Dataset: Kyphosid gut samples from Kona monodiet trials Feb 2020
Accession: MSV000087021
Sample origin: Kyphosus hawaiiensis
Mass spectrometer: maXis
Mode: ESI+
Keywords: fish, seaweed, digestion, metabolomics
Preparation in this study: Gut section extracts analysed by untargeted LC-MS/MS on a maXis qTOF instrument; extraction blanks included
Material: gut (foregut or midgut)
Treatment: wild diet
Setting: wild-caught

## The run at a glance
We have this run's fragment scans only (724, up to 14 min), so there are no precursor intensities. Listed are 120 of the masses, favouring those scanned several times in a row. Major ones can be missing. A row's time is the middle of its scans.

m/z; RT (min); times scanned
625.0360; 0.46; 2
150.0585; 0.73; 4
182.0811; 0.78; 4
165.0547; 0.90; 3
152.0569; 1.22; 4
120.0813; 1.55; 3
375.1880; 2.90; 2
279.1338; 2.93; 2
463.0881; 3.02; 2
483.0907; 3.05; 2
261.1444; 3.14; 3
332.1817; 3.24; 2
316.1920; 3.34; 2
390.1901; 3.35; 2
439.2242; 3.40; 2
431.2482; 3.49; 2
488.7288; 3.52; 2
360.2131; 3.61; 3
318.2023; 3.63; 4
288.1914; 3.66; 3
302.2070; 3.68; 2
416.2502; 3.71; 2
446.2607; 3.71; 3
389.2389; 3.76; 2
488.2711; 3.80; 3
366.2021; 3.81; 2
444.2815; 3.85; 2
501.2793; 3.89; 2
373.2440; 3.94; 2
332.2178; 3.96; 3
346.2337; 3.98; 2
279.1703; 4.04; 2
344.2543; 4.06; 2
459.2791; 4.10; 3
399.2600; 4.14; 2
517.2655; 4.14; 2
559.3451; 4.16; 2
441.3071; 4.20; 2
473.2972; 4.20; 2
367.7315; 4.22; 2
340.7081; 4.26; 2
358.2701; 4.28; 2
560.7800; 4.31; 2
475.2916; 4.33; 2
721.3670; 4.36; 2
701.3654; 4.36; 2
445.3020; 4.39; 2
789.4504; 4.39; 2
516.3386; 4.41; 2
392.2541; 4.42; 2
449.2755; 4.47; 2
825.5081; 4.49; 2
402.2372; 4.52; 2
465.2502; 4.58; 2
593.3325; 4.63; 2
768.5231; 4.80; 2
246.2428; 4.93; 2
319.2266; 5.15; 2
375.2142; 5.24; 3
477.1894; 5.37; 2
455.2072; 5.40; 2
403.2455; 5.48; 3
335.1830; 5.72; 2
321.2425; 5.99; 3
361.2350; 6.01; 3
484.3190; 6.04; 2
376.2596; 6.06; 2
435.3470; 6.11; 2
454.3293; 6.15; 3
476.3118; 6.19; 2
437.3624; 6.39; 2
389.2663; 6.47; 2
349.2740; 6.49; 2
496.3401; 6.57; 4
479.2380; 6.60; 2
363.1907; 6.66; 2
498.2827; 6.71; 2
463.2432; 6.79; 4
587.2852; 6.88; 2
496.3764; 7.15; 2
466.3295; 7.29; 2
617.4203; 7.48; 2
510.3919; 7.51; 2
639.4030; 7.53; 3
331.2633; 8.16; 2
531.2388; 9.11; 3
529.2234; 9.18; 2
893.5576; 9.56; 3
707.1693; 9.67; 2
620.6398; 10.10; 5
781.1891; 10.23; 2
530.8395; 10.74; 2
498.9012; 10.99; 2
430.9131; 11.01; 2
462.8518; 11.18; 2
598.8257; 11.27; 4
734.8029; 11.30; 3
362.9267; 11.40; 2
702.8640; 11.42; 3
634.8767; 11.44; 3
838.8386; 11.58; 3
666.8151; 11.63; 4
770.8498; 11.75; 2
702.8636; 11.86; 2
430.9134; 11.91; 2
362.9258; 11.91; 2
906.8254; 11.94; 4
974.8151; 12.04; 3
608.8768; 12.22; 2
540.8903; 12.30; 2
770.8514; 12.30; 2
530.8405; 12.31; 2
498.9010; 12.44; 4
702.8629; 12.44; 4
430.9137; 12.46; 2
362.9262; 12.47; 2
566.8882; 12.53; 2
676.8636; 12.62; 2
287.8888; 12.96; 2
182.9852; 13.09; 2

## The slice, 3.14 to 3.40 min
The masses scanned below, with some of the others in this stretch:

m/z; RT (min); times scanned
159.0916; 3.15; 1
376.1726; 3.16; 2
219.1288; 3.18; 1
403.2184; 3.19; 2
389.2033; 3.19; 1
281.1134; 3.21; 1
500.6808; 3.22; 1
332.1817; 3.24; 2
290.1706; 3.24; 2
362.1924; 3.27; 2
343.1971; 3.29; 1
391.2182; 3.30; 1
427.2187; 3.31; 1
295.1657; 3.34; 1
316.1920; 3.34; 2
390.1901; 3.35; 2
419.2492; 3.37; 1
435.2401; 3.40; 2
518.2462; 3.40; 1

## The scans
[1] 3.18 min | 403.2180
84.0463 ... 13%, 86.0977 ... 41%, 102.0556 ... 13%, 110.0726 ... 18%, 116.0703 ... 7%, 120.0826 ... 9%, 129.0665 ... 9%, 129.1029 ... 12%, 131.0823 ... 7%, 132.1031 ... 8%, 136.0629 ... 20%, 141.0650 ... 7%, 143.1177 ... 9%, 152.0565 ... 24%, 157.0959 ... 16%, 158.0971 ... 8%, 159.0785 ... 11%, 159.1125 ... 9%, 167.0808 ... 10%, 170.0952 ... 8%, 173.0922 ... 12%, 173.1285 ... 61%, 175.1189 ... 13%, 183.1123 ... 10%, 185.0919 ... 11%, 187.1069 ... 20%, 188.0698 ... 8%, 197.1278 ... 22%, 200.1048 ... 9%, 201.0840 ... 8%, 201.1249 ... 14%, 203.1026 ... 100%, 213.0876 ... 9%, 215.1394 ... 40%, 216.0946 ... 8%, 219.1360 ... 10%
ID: Small ions: 173.1285 C8H17N2O2+, 173.0922 C7H13N2O3+, 131.0823 C5H11N2O2+, 129.1029 C6H13N2O+, 129.0665 C5H9N2O2+, 102.0556 C4H8NO2+.

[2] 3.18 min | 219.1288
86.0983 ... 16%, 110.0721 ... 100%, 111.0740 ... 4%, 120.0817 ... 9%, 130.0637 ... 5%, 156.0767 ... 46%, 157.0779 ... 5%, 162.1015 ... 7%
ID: No annotation.

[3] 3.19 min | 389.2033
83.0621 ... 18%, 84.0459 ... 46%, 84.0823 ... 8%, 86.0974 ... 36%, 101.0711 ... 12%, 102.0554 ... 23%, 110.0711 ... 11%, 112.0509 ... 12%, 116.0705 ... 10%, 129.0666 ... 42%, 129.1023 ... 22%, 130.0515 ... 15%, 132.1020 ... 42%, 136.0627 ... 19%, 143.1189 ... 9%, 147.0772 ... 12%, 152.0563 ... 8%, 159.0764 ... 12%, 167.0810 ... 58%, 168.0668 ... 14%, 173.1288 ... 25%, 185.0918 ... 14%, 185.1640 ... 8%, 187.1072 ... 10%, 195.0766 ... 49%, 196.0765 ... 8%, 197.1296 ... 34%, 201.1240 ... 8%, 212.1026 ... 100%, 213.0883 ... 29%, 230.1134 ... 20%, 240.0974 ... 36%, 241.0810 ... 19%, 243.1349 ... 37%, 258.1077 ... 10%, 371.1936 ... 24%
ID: Composition C16H29N4O7+; not identified further. Confidence 1.00.
Assigned peaks:
- 371.1936 = C16H27N4O6+ (loss of H2O)
- 243.1349 = C11H19N2O4+
- 230.1134 = C9H16N3O4+
- 213.0883 = C9H13N2O4+
- 201.1240 = C9H17N2O3+
- 197.1296 = C10H17N2O2+
- 196.0765 = C13H10NO+
- 195.0766 = C9H11N2O3+
- 185.0918 = C8H13N2O3+
- 173.1288 = C8H17N2O2+
- 168.0668 = C8H10NO3+
- 167.0810 = C8H11N2O2+
- 159.0764 = C6H11N2O3+
- 152.0563 = C4H10NO5+
- 147.0772 = C5H11N2O3+
- 143.1189 = C7H15N2O+
- 136.0627 = C7H8N2O+•
- 132.1020 = C6H14NO2+
- 129.1023 = C6H13N2O+
- 129.0666 = C5H9N2O2+
- 116.0705 = C5H10NO2+
- 112.0509 = C4H6N3O+
- 110.0711 = C5H8N3+
- 102.0554 = C4H8NO2+
- 101.0711 = C4H9N2O+
- 86.0974 = C5H12N+

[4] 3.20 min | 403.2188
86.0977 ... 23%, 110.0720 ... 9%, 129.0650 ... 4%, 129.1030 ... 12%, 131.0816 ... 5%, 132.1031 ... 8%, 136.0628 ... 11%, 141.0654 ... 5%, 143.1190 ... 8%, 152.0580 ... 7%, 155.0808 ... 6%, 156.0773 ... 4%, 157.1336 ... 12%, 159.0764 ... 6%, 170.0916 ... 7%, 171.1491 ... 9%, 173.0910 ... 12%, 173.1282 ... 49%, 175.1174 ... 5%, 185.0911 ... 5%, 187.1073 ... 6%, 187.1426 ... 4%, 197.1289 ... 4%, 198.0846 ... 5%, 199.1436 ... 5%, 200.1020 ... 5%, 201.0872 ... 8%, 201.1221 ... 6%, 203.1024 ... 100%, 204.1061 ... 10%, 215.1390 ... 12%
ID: Best ion formula, uncertain: C17H31N4O7+. Another ion of the same compound would help confirm this. Confidence 0.88.
Assigned peaks:
- 215.1390 = C10H19N2O3+
- 203.1024 = C8H15N2O4+
- 201.0872 = C8H13N2O4+
- 197.1289 = C10H17N2O2+
- 187.1073 = C8H15N2O3+
- 173.1282 = C8H17N2O2+
- 171.1491 = C9H19N2O+
- 159.0764 = C6H11N2O3+
- 157.1336 = C8H17N2O+
- 156.0773 = C6H10N3O2+
- 143.1190 = C7H15N2O+
- 141.0654 = C6H9N2O2+
- 136.0628 = C7H8N2O+•
- 132.1031 = C6H14NO2+
- 131.0816 = C5H11N2O2+
- 129.1030 = C6H13N2O+
- 110.0720 = C5H8N3+
- 86.0977 = C5H12N+

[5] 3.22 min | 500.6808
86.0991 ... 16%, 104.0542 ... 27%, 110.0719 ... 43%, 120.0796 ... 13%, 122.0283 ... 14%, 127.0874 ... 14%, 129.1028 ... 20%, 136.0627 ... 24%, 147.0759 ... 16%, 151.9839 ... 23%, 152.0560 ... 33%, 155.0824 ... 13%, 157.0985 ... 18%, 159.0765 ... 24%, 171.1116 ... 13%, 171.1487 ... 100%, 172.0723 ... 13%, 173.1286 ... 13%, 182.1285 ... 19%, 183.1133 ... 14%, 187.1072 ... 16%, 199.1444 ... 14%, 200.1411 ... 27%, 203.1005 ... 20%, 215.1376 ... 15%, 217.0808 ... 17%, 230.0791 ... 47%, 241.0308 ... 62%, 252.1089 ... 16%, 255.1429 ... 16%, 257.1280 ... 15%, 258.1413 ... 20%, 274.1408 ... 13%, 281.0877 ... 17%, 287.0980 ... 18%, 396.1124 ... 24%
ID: Small ions: 173.1286 C8H17N2O2+, 172.0723 C6H10N3O3+, 159.0765 C6H11N2O3+, 155.0824 C7H11N2O2+, 129.1028 C6H13N2O+, 127.0874 C6H11N2O+, 110.0719 C5H8N3+.

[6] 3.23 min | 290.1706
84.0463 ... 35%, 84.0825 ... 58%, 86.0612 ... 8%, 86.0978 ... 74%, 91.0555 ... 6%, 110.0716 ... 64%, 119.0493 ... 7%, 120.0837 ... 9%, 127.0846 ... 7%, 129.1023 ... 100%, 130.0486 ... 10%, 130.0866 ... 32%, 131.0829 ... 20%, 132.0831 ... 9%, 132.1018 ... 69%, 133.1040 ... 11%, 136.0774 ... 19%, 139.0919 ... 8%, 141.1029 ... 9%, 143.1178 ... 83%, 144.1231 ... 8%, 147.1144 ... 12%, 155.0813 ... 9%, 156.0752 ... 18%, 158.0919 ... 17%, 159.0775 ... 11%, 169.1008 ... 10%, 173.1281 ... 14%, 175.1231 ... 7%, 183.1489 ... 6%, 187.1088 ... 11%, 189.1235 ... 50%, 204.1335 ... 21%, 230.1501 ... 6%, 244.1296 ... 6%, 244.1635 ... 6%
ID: Small ions: 143.1178 C7H15N2O+, 141.1029 C7H13N2O+, 132.1018 C6H14NO2+, 130.0866 C6H12NO2+, 129.1023 C6H13N2O+, 110.0716 C5H8N3+.

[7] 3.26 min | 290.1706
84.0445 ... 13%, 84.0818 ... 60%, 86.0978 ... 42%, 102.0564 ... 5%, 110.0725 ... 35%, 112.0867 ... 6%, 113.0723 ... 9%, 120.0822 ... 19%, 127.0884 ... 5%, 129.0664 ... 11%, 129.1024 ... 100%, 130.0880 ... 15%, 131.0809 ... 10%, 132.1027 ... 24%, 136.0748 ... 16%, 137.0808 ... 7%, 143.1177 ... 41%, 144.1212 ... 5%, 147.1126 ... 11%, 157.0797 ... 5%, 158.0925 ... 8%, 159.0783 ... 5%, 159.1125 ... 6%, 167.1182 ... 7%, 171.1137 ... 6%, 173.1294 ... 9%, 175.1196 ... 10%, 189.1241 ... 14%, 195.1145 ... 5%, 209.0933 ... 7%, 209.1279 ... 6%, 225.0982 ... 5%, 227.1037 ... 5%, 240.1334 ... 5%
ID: Small ions: 173.1294 C8H17N2O2+, 171.1137 C8H15N2O2+, 167.1182 C9H15N2O+, 158.0925 C6H12N3O2+, 132.1027 C6H14NO2+, 129.1024 C6H13N2O+, 129.0664 C5H9N2O2+, 84.0445 C4H6NO+.

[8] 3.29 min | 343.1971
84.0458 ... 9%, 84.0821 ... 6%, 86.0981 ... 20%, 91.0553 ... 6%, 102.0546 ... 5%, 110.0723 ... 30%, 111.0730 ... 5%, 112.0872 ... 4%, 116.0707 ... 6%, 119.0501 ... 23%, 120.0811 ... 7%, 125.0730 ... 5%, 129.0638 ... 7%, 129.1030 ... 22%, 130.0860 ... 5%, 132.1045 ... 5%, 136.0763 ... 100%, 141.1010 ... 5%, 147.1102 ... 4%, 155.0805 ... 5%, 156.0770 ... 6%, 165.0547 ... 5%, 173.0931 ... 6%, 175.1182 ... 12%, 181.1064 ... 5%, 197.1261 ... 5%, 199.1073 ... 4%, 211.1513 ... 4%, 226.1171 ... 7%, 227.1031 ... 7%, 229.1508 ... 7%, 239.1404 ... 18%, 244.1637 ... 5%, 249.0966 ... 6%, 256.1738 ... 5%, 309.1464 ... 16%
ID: C15H27N4O5+; most likely C15H26N4O5 as [M+H]+. No structure assigned. This scan alone may not settle the call. Confidence 0.84.
Assigned peaks:
- 239.1404 = C12H19N2O3+
- 227.1031 = C10H15N2O4+
- 173.0931 = C7H13N2O3+
- 165.0547 = C9H9O3+
- 156.0770 = C6H10N3O2+
- 136.0763 = C8H10NO+
- 130.0860 = C6H12NO2+
- 129.1030 = C6H13N2O+
- 120.0811 = C8H10N+
- 119.0501 = C8H7O+
- 116.0707 = C5H10NO2+
- 112.0872 = C5H10N3+
- 110.0723 = C5H8N3+
- 102.0546 = C4H8NO2+
- 91.0553 = C7H7+

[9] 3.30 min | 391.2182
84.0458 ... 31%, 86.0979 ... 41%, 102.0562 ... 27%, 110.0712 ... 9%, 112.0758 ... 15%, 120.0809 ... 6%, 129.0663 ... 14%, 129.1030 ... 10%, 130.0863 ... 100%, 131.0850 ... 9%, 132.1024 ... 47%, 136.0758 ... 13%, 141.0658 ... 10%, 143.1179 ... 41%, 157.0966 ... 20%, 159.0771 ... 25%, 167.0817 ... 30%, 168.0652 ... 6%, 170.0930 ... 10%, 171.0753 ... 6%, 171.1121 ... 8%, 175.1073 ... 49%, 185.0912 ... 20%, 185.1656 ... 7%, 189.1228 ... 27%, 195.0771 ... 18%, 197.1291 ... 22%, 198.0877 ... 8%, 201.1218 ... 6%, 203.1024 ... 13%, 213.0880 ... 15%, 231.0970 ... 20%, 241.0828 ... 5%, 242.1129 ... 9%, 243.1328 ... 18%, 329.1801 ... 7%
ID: Best ion formula, uncertain: C16H31N4O7+. Confidence 0.66.
Ranked candidates for C16H30N4O7 [M+H]+:
- CC(C)CC(NC(=O)CNC(=O)C(NC(=O)C(N)C(C)O)C(C)O)C(=O)O (in silico): 8%
- CCC(C)C(NC(=O)CNC(=O)C(NC(=O)C(N)C(C)O)C(C)O)C(=O)O (in silico): 5%
- other: 87%
Assigned peaks:
- 213.0880 = C9H13N2O4+
- 203.1024 = C8H15N2O4+
- 198.0877 = C8H12N3O3+
- 197.1291 = C10H17N2O2+
- 195.0771 = C9H11N2O3+
- 185.1656 = C10H21N2O+
- 175.1073 = C7H15N2O3+
- 170.0930 = C7H12N3O2+
- 168.0652 = C8H10NO3+
- 167.0817 = C8H11N2O2+
- 159.0771 = C6H11N2O3+
- 143.1179 = C7H15N2O+
- 141.0658 = C6H9N2O2+
- 136.0758 = C8H10NO+
- 132.1024 = C6H14NO2+
- 131.0850 = C10H11+
- 130.0863 = C6H12NO2+
- 129.1030 = C6H13N2O+
- 129.0663 = C5H9N2O2+
- 120.0809 = C8H10N+
- 112.0758 = C6H10NO+
- 110.0712 = C5H8N3+
- 102.0562 = C4H8NO2+

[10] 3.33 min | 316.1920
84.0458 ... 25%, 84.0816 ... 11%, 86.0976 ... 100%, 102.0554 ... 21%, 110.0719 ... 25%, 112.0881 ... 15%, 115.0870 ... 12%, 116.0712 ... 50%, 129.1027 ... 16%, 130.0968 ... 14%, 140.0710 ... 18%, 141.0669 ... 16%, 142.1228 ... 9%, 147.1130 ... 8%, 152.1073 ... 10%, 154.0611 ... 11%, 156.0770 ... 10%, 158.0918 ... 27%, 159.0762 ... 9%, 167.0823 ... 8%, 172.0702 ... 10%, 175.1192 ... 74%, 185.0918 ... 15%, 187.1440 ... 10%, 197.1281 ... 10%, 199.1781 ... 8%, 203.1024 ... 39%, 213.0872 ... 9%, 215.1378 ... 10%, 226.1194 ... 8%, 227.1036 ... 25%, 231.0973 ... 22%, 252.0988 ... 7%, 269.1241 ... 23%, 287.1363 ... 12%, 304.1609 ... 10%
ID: Small ions: 152.1073 C9H14NO+, 142.1228 C8H16NO+, 140.0710 C7H10NO2+, 129.1027 C6H13N2O+, 116.0712 C5H10NO2+, 115.0870 C5H11N2O+, 110.0719 C5H8N3+, 102.0554 C4H8NO2+.

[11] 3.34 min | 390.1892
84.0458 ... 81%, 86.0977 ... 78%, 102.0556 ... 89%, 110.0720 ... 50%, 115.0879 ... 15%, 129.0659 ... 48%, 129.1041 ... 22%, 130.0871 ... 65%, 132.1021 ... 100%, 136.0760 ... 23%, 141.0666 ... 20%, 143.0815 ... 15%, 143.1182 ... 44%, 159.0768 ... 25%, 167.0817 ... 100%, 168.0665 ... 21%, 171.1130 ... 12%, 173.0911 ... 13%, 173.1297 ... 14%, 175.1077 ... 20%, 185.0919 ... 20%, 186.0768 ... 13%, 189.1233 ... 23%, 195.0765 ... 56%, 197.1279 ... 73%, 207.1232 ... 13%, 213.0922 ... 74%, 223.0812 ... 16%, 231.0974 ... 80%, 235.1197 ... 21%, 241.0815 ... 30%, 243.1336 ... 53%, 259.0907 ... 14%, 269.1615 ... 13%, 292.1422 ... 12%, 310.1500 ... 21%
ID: Best ion formula, uncertain: C15H33ClNO8+. This spectrum alone may not be enough to confirm it.

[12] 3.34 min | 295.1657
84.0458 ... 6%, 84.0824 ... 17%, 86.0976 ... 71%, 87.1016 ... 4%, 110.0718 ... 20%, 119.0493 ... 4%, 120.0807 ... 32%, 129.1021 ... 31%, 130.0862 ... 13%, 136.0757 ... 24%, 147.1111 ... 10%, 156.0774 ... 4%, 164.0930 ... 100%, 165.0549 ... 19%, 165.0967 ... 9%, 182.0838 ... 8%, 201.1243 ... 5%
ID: C15H23N2O4+; most likely C15H22N2O4 as [M+H]+. No structure assigned. Confidence 0.73.
Assigned peaks:
- 201.1243 = C9H17N2O3+ (loss of C6H6O)
- 165.0549 = C9H9O3+
- 164.0930 = C6H14NO4+
- 136.0757 = C8H10NO+
- 130.0862 = C6H12NO2+
- 129.1021 = C6H13N2O+
- 120.0807 = C8H10N+
- 119.0493 = C8H7O+
- 86.0976 = C5H12N+

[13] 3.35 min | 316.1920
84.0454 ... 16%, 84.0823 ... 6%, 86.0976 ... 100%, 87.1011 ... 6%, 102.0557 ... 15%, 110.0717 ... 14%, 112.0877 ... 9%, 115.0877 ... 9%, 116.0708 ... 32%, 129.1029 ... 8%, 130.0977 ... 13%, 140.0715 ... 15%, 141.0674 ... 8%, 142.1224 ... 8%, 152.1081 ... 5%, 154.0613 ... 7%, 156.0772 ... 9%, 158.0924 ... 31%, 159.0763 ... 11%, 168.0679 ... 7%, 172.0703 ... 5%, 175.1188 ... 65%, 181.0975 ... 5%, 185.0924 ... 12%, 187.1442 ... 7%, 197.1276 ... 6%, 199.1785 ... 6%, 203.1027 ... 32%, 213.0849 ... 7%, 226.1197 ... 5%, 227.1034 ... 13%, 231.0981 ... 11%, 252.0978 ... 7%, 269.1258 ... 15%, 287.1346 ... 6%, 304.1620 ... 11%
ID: Small ions: 140.0715 C7H10NO2+, 130.0977 C5H12N3O+, 129.1029 C6H13N2O+, 116.0708 C5H10NO2+, 112.0877 C5H10N3+, 110.0717 C5H8N3+, 102.0557 C4H8NO2+.

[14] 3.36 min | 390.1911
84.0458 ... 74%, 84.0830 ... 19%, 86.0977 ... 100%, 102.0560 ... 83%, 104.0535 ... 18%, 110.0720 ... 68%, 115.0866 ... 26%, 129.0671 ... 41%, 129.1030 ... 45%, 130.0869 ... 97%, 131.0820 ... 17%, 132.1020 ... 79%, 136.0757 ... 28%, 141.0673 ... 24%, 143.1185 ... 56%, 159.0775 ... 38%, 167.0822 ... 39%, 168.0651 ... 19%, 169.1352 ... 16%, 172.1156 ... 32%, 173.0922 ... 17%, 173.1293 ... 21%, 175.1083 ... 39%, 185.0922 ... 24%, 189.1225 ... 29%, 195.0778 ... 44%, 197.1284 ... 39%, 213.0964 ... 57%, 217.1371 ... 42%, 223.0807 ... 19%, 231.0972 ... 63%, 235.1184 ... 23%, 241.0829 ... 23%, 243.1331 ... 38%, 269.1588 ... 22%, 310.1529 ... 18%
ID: Small ions: 173.1293 C8H17N2O2+, 173.0922 C7H13N2O3+, 167.0822 C8H11N2O2+, 143.1185 C7H15N2O+, 136.0757 C8H10NO+, 132.1020 C6H14NO2+, 131.0820 C5H11N2O2+, 130.0869 C6H12NO2+, 129.1030 C6H13N2O+, 115.0866 C5H11N2O+, 110.0720 C5H8N3+.

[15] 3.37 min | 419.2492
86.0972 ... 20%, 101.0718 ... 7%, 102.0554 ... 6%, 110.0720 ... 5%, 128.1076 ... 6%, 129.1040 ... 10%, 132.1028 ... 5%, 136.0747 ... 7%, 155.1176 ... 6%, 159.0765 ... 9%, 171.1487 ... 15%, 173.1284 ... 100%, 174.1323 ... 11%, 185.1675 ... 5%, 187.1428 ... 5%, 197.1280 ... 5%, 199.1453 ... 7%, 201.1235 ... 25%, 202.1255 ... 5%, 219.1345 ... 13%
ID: C18H35N4O7+; most likely C18H34N4O7 as [M+H]+. No structure assigned. Confidence 0.87.
Assigned peaks:
- 219.1345 = C9H19N2O4+
- 201.1235 = C9H17N2O3+
- 199.1453 = C10H19N2O2+
- 173.1284 = C8H17N2O2+
- 171.1487 = C9H19N2O+
- 159.0765 = C6H11N2O3+
- 155.1176 = C8H15N2O+
- 132.1028 = C6H14NO2+
- 128.1076 = C7H14NO+
- 110.0720 = C5H8N3+
- 102.0554 = C4H8NO2+
- 101.0718 = C4H9N2O+
- 86.0972 = C5H12N+

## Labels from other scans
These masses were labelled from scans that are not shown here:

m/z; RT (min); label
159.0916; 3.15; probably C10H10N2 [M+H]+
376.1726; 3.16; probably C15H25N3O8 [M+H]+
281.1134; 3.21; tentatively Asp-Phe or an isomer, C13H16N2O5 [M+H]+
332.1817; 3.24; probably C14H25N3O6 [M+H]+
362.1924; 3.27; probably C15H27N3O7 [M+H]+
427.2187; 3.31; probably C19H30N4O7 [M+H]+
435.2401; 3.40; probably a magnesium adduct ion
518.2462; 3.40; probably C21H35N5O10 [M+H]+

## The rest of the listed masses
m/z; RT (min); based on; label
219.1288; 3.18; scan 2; no label
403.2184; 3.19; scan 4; tentatively C17H31N4O7+
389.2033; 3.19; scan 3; C16H29N4O7+
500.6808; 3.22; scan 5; no label
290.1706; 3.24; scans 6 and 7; no label
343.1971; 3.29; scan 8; probably C15H26N4O5 [M+H]+
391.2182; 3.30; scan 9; tentatively C16H31N4O7+
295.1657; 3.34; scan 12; probably C15H22N2O4 [M+H]+
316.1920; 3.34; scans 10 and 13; no label
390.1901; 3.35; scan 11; tentatively C15H33ClNO8+
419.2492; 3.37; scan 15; probably C18H34N4O7 [M+H]+